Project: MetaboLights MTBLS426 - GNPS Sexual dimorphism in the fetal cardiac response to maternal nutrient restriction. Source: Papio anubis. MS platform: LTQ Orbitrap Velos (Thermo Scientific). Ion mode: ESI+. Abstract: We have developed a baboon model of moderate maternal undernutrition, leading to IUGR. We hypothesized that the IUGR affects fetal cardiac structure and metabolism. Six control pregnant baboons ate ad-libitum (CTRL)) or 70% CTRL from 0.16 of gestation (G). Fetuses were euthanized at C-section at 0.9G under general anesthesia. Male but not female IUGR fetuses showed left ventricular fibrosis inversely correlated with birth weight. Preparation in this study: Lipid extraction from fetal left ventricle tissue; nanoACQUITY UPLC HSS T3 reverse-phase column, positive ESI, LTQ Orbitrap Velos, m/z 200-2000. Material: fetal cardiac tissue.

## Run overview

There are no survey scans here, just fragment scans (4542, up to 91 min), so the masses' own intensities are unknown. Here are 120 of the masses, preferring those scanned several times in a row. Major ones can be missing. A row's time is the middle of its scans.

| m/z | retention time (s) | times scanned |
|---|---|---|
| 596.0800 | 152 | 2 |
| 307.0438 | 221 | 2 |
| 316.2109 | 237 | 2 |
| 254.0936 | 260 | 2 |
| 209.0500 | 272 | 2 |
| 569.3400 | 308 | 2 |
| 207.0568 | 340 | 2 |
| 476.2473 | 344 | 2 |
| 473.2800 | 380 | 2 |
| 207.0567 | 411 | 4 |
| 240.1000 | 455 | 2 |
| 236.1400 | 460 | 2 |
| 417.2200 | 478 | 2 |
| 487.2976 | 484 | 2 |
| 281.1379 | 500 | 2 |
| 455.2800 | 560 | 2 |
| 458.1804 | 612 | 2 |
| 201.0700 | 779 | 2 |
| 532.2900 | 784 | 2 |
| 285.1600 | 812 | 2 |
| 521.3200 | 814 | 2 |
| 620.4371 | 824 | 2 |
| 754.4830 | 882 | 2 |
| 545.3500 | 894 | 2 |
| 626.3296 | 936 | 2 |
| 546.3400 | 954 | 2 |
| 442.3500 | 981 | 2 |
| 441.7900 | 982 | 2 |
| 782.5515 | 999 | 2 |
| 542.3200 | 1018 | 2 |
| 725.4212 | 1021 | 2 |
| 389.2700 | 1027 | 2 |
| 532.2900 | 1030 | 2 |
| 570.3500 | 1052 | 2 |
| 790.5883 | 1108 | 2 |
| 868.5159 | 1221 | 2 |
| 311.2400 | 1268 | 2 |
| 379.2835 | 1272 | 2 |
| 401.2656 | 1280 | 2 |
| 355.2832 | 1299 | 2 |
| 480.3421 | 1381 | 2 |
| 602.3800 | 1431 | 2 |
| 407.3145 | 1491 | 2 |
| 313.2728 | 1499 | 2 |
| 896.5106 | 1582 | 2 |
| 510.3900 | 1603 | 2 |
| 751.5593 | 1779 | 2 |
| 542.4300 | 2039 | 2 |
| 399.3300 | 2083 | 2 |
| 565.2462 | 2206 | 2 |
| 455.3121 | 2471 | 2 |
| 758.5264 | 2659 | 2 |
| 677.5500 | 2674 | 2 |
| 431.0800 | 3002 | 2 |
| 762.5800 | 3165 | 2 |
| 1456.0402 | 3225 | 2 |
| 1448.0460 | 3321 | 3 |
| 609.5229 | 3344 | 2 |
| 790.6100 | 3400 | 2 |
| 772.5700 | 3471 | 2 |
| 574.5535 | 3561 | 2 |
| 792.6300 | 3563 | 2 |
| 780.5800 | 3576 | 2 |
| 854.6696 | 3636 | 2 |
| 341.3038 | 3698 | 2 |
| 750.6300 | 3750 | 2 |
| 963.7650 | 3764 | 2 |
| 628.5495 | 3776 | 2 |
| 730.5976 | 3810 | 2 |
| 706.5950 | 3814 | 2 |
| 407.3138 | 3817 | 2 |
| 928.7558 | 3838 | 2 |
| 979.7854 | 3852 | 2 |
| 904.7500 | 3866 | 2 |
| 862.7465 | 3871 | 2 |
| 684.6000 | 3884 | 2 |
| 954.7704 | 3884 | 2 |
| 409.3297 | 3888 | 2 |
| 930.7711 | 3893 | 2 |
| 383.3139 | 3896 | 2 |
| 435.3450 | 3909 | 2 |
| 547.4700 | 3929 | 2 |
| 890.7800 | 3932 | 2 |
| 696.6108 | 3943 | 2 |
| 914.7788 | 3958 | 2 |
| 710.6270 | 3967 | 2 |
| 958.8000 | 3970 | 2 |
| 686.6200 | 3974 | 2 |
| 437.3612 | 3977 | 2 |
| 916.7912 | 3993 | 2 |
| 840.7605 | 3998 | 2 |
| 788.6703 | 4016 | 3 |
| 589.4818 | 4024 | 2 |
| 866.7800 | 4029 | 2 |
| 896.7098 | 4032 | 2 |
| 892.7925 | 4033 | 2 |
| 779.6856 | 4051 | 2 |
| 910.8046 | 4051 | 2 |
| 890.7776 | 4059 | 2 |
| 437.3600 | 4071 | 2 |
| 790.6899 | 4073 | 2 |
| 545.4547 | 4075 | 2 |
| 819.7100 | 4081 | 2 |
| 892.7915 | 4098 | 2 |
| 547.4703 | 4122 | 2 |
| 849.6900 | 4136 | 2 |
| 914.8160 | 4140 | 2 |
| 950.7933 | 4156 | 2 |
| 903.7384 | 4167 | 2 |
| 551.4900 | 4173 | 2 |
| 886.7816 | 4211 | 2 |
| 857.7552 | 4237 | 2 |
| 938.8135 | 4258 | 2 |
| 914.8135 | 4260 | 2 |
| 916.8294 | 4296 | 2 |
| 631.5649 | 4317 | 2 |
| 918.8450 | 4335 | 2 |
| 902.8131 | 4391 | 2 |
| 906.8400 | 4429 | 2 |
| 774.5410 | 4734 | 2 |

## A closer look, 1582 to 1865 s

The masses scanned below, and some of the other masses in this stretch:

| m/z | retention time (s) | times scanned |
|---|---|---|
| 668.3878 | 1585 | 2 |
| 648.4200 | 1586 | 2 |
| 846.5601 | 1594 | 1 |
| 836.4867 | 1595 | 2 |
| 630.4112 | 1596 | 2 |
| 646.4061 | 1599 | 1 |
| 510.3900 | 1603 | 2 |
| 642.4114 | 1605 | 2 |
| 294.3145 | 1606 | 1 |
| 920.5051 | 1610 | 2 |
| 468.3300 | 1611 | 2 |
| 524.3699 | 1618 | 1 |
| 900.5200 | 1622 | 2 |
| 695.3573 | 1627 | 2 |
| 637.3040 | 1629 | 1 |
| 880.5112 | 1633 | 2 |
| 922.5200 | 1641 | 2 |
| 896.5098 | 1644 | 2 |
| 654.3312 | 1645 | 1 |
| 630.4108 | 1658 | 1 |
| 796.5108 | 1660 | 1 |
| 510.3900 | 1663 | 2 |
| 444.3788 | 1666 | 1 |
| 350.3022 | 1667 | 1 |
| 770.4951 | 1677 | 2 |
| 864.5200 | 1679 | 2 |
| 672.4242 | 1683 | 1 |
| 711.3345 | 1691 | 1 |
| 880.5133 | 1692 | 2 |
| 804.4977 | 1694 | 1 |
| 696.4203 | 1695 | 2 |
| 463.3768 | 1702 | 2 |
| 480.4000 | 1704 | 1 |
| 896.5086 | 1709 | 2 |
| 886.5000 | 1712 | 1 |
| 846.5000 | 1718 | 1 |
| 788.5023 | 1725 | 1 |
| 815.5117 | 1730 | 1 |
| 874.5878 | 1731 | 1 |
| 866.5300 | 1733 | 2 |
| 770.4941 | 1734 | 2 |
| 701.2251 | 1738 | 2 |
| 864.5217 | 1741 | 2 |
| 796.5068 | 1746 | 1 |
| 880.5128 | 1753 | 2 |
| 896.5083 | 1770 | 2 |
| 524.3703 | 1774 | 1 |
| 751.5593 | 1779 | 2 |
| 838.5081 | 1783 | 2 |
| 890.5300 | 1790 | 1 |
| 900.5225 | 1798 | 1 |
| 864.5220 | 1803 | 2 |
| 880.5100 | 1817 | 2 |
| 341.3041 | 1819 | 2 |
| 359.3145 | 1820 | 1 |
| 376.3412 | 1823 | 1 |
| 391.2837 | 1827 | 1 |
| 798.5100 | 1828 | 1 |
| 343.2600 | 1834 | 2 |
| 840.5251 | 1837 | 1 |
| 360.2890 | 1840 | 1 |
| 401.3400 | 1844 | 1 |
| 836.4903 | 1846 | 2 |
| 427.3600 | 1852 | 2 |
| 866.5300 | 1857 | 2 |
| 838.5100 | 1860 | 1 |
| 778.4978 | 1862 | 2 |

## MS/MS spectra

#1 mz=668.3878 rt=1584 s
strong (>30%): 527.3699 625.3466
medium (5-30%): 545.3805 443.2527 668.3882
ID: Tentatively the lipid PE 28:3;O (C33H60NO9P, [M+Na]+). Another ion of the same compound would help confirm this.
Peak assignments:
- 527.3699 C31H52NaO5+
- 625.3466 C31H55NaO9P+
- 668.3882 precursor

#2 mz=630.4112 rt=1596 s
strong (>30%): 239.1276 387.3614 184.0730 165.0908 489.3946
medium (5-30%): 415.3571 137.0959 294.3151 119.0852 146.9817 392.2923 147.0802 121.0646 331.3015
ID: Ion formula probably C33H61NO8P+.
Peak assignments:
- 119.0852 C9H11+
- 121.0646 C8H9O+
- 137.0959 C9H13O+
- 147.0802 C10H11O+
- 165.0908 C10H13O2+
- 184.0730 C5H15NO4P+
- 239.1276 C13H19O4+
- 294.3151 C20H40N+
- 387.3614 C27H47O+
- 392.2923 C20H43NO4P+
- 415.3571 C28H47O2+
- 489.3946 C31H53O4+

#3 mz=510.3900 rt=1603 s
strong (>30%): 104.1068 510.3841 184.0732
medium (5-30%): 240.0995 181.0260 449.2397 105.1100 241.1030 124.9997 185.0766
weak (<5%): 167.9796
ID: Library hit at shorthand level: LPC O-18:0 | C26H56NO6P | [M+H]+. (ether lysophosphatidylcholine).
Peak assignments:
- 104.1068 C5H14NO+
- 124.9997 C2H6O4P+
- 181.0260 C5H10O5P+
- 184.0732 C5H15NO4P+
- 240.0995 C8H19NO5P+

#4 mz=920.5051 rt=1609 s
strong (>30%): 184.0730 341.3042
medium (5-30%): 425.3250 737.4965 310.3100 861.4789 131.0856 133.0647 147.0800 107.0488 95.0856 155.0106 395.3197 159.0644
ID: Small ions: 131.0856 C10H11+, 95.0856 C7H11+.

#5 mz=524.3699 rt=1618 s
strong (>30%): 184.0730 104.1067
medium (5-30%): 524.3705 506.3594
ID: Fragments are those of a lysophosphatidylcholine. Mass fits LPC 18:0, C26H54NO7P, as [M+H]+.
Peak assignments:
- 104.1067 C5H14NO+
- 184.0730 C5H15NO4P+
- 506.3594 C26H53NO6P+
- 524.3705 precursor

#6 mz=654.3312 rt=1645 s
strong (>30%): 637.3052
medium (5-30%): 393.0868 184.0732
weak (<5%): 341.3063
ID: Mass differences fit NH3 to 637.3052. Ranked ion formulas (unconfirmed): C36H46F2N3O6+, score 0.10.

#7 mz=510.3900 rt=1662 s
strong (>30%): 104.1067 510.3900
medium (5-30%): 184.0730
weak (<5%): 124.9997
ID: LPC O-18:0, C26H56NO6P, [M+H]+ (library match). Compound class: ether lysophosphatidylcholine.
Peak assignments:
- 104.1067 C5H14NO+
- 124.9997 C2H6O4P+
- 184.0730 C5H15NO4P+
- 510.3900 precursor

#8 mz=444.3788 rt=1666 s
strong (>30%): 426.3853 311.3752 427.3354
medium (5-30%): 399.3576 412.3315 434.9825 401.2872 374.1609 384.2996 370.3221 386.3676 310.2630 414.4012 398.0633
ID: Mass differences fit CH3NO to 399.3576.

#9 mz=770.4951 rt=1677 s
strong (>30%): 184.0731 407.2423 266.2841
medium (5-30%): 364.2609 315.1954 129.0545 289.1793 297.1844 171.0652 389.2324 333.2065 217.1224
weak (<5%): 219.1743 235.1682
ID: Ion formula probably C41H73NO10P+.
Peak assignments:
- 129.0545 C6H9O3+
- 171.0652 C8H11O4+
- 184.0731 C5H15NO4P+
- 217.1224 C14H17O2+
- 219.1743 C15H23O+
- 235.1682 C15H23O2+
- 266.2841 C18H36N+
- 289.1793 C18H25O3+
- 297.1844 C20H25O2+
- 315.1954 C20H27O3+
- 333.2065 C20H29O4+
- 364.2609 C18H39NO4P+
- 389.2324 C23H33O5+
- 407.2423 C23H35O6+

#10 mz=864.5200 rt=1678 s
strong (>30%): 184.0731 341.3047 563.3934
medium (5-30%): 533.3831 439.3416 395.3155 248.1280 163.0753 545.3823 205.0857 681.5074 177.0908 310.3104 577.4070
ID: Unassigned.

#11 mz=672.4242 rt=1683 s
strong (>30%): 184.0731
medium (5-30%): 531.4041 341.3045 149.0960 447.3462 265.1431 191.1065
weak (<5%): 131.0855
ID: Ion formula probably C35H63NO9P+. Class: Glycerophospholipids. A better scan would help confirm this.
Peak assignments:
- 131.0855 C10H11+
- 149.0960 C10H13O+
- 184.0731 C5H15NO4P+
- 191.1065 C12H15O2+
- 265.1431 C15H21O4+
- 341.3045 C21H41O3+
- 447.3462 C28H47O4+
- 531.4041 C33H55O5+

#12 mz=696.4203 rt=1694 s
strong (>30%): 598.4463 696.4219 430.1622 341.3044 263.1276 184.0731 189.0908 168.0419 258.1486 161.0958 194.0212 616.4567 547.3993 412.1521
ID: Mass differences fit HPO3 to 616.4567, H3PO4 to 598.4463. Ranked ion formulas (unconfirmed): C37H63NO9P+, score 0.52. If right, neutral C37H62NO9P, [M+H]+. Assuming C37H63NO9P+: assigned product ions: 616.4567 C37H62NO6+, 598.4463 C37H60NO5+, 547.3993 C33H55O6+, 430.1622 C19H29NO8P+, 412.1521 C19H27NO7P+, 341.3044 C21H41O3+, 263.1276 C15H19O4+, 258.1486 C16H20NO2+, 194.0212 C5H9NO5P+, 189.0908 C12H13O2+, 184.0731 C5H15NO4P+, 168.0419 C4H11NO4P+, 161.0958 C11H13O+.

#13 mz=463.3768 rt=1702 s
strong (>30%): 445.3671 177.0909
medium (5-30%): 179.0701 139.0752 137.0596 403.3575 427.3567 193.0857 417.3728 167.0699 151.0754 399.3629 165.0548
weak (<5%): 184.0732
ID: Ion C29H51O4+, likely [M+H]+ of C29H50O4; structure open.
Peak assignments:
- 137.0596 C8H9O2+
- 139.0752 C8H11O2+
- 151.0754 C9H11O2+
- 165.0548 C9H9O3+
- 167.0699 C9H11O3+
- 177.0909 C11H13O2+
- 179.0701 C10H11O3+
- 193.0857 C11H13O3+
- 399.3629 C28H47O+
- 403.3575 C27H47O2+
- 417.3728 C28H49O2+
- 427.3567 C29H47O2+
- 445.3671 C29H49O3+
Ranked candidates for C29H50O4 [M+H]+:
- CC1=C(C)C(=O)C2(CCC(C)(O)CCCC(C)CCCC(C)CCCC(C)C)OC2(C)C1=O, p=12%
- Alpha-Tocospiro A, CC(=O)C1(O)C(C)=C(C)C(=O)C12CCC(C)(CCCC(C)CCCC(C)CCCC(C)C)O2, p=11%
- CC1=C(CCC(C)(O)CCCC(C)CCCC(C)CCCC(C)C)C(=O)C2(C)OC2(C)C1=O, p=11%
- CC(=O)C12OC(C)(CCCC(C)CCCC(C)CCCC(C)C)CCC1(O)C(=O)C(C)=C2C, p=5%
- CC1=C2CCC(C)(CCCC(C)CCCC(C)CCCC(C)C)OC23OC3(C)C(C)(O)C1=O, p=3%
- other, p=58%

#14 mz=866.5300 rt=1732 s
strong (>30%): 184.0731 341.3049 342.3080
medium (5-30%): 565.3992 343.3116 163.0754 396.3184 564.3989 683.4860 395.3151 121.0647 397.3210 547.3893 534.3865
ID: Small ions: 121.0647 C8H9O+.

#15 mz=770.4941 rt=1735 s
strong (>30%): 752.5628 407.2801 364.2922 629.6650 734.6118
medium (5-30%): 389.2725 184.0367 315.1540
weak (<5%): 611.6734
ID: Ion formula probably C41H73NO10P+. A better scan would help confirm this. Much of the strong signal is not assigned to this ion.

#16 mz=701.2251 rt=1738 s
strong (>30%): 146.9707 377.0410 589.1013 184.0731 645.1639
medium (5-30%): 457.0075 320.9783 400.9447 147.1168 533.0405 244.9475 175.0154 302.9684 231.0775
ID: Mass differences fit C4H8 to 645.1639. Ranked ion formulas (unconfirmed): C34H39FN2O11P+, score 0.81; C25H42N4O17P+, score 0.16. If right, neutral C34H38FN2O11P, [M+H]+. Assuming C34H39FN2O11P+: fragments: 645.1639 C30H31FN2O11P+, 589.1013 C26H23FN2O11P+, 533.0405 C22H15FN2O11P+, 184.0731 C5H15NO4P+.

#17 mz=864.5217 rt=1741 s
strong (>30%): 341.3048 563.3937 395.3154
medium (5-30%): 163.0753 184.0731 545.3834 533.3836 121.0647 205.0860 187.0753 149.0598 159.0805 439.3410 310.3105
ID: Small ions: 121.0647 C8H9O+.

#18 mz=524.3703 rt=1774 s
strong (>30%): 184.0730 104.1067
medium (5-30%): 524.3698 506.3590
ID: LPC 18:0, C26H54NO7P, [M+H]+; lysophosphatidylcholine by its class-specific fragments. Branching and the place of the chain on the backbone are not determined.
Peak assignments:
- 104.1067 C5H14NO+
- 184.0730 C5H15NO4P+
- 506.3590 C26H53NO6P+
- 524.3698 precursor

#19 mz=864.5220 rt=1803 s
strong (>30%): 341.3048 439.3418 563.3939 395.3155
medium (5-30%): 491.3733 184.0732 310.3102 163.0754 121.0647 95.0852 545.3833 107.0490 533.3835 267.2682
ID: Small ions: 121.0647 C8H9O+, 95.0852 C7H11+.

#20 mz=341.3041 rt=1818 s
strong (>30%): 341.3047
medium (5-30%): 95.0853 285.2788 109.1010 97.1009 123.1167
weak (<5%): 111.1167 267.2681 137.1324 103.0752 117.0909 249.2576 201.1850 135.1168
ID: Ion formula C21H41O3+; adduct and structure open. Class: Glycerolipids.
Peak assignments:
- 95.0853 C7H11+
- 97.1009 C7H13+
- 103.0752 C5H11O2+
- 109.1010 C8H13+
- 111.1167 C8H15+
- 117.0909 C6H13O2+
- 123.1167 C9H15+
- 135.1168 C10H15+
- 137.1324 C10H17+
- 201.1850 C12H25O2+
- 249.2576 C18H33+
- 267.2681 C18H35O+
- 285.2788 C18H37O2+
- 341.3047 precursor

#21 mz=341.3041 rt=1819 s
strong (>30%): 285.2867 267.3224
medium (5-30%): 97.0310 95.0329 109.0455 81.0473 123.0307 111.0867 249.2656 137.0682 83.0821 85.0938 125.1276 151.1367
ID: Ion formula C21H41O3+; adduct and structure open. A better scan would help confirm this. Much of the strong signal is not assigned to this ion.

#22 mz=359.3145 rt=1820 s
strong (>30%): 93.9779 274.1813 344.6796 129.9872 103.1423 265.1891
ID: Ion formula C21H43O4+; adduct and structure open. Another ion of the same compound would help confirm this.

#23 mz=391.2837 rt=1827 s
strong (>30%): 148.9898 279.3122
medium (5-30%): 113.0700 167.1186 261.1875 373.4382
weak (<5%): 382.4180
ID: Small ions: 167.1186 C9H15N2O+, 113.0700 C5H9N2O+.

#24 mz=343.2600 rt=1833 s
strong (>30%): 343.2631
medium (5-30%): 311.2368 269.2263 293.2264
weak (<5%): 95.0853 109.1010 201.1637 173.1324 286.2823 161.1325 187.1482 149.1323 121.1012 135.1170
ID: Tentatively the lipid FA 22:6 methyl ester (C23H34O2, [M+H]+).
Peak assignments:
- 95.0853 C7H11+
- 109.1010 C8H13+
- 121.1012 C9H13+
- 135.1170 C10H15+
- 149.1323 C11H17+
- 161.1325 C12H17+
- 173.1324 C13H17+
- 187.1482 C14H19+
- 201.1637 C15H21+
- 269.2263 C20H29+
- 293.2264 C22H29+
- 311.2368 C22H31O+
- 343.2631 precursor

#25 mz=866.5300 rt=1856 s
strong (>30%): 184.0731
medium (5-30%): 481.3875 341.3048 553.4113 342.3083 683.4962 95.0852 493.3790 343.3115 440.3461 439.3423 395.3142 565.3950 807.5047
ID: Tentatively the lipid PC 42:11;O2 (C50H78NO10P, [M+H-H2O]+).
Peak assignments:
- 95.0852 C7H11+
- 184.0731 C5H15NO4P+
- 341.3048 C21H41O3+
- 395.3142 C24H43O4+
- 439.3423 C26H47O5+
- 481.3875 C29H53O5+
- 493.3790 C30H54O3P+

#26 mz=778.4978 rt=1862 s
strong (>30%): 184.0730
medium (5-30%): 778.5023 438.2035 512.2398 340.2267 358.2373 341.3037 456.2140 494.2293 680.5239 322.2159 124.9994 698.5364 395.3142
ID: Ion formula probably C43H73NO9P+.
Peak assignments:
- 124.9994 C2H6O4P+
- 184.0730 C5H15NO4P+
- 322.2159 C22H28NO+
- 340.2267 C22H30NO2+
- 341.3037 C21H41O3+
- 358.2373 C22H32NO3+
- 395.3142 C24H43O4+
- 438.2035 C22H33NO6P+
- 456.2140 C22H35NO7P+
- 494.2293 C25H37NO7P+
- 512.2398 C25H39NO8P+
- 680.5239 C43H70NO5+
- 698.5364 C43H72NO6+
- 778.5023 precursor

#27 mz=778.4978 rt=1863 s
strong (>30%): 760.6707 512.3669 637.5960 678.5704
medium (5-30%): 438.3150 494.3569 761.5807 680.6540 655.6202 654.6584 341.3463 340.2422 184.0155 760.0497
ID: Ion formula probably C43H73NO9P+. A better scan would help confirm this. Much of the strong signal is not assigned to this ion.

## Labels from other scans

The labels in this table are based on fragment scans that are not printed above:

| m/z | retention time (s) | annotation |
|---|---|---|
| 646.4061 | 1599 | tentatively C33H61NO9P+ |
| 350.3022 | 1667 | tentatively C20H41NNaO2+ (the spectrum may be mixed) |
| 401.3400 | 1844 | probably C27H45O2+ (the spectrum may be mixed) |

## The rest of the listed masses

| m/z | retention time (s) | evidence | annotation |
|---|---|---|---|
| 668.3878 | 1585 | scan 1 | tentatively PE 28:3;O, C33H60NO9P [M+Na]+ |
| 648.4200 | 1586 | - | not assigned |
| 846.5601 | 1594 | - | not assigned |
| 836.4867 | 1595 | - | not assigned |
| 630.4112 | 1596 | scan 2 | tentatively C33H61NO8P+ |
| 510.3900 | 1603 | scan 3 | putatively LPC O-18:0, C26H56NO6P [M+H]+ |
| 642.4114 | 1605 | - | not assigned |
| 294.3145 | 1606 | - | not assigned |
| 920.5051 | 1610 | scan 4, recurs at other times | not assigned (perhaps background, or a peak's tail) |
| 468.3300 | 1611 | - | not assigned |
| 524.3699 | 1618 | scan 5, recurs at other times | LPC 18:0, C26H54NO7P [M+H]+ (perhaps background, or a peak's tail) |
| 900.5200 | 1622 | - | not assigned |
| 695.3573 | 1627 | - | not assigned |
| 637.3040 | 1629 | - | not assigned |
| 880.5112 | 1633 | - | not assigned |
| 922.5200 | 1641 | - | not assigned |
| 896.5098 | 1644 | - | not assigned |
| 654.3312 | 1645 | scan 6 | not assigned |
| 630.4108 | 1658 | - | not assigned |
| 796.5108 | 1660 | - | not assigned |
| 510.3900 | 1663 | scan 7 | putatively LPC O-18:0, C26H56NO6P [M+H]+ |
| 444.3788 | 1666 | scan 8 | not assigned |
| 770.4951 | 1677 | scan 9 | tentatively C41H73NO10P+ |
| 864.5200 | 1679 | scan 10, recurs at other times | not assigned (perhaps background, or a peak's tail) |
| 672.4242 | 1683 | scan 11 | tentatively C35H63NO9P+ |
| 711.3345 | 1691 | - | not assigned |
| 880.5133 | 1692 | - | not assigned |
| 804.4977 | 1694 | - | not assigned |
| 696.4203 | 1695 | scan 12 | not assigned |
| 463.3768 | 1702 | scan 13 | probably C29H50O4 [M+H]+ |
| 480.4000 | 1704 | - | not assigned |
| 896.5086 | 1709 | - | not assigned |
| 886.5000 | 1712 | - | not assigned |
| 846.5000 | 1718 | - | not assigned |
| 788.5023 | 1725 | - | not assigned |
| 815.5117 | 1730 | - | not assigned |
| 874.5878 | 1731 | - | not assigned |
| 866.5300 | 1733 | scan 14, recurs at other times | not assigned (perhaps background, or a peak's tail) |
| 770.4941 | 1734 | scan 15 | tentatively C41H73NO10P+ (the spectrum may be mixed) |
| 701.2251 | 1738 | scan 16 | not assigned |
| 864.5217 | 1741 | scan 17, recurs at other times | not assigned (perhaps background, or a peak's tail) |
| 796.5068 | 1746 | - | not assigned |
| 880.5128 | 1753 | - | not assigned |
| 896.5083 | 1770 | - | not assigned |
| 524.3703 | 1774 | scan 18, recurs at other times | LPC 18:0, C26H54NO7P [M+H]+ (perhaps background, or a peak's tail) |
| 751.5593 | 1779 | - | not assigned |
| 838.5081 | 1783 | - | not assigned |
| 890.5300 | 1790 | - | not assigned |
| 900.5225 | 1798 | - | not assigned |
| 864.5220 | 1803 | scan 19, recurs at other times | not assigned (perhaps background, or a peak's tail) |
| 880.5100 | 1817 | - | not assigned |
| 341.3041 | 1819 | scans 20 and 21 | C21H41O3+ |
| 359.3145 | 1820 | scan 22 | probably C21H43O4+ |
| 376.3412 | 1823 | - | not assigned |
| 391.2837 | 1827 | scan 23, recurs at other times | not assigned (perhaps background, or a peak's tail) |
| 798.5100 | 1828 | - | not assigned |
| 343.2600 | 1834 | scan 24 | tentatively FA 22:6 methyl ester, C23H34O2 [M+H]+ |
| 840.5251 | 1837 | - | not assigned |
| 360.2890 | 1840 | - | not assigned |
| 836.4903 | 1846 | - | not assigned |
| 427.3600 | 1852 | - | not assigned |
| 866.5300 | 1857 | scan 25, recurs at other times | tentatively PC 42:11;O2, C50H78NO10P [M+H-H2O]+ (perhaps background, or a peak's tail) |
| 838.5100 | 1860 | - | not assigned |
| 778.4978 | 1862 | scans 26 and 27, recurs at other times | tentatively C43H73NO9P+ (perhaps background, or a peak's tail) |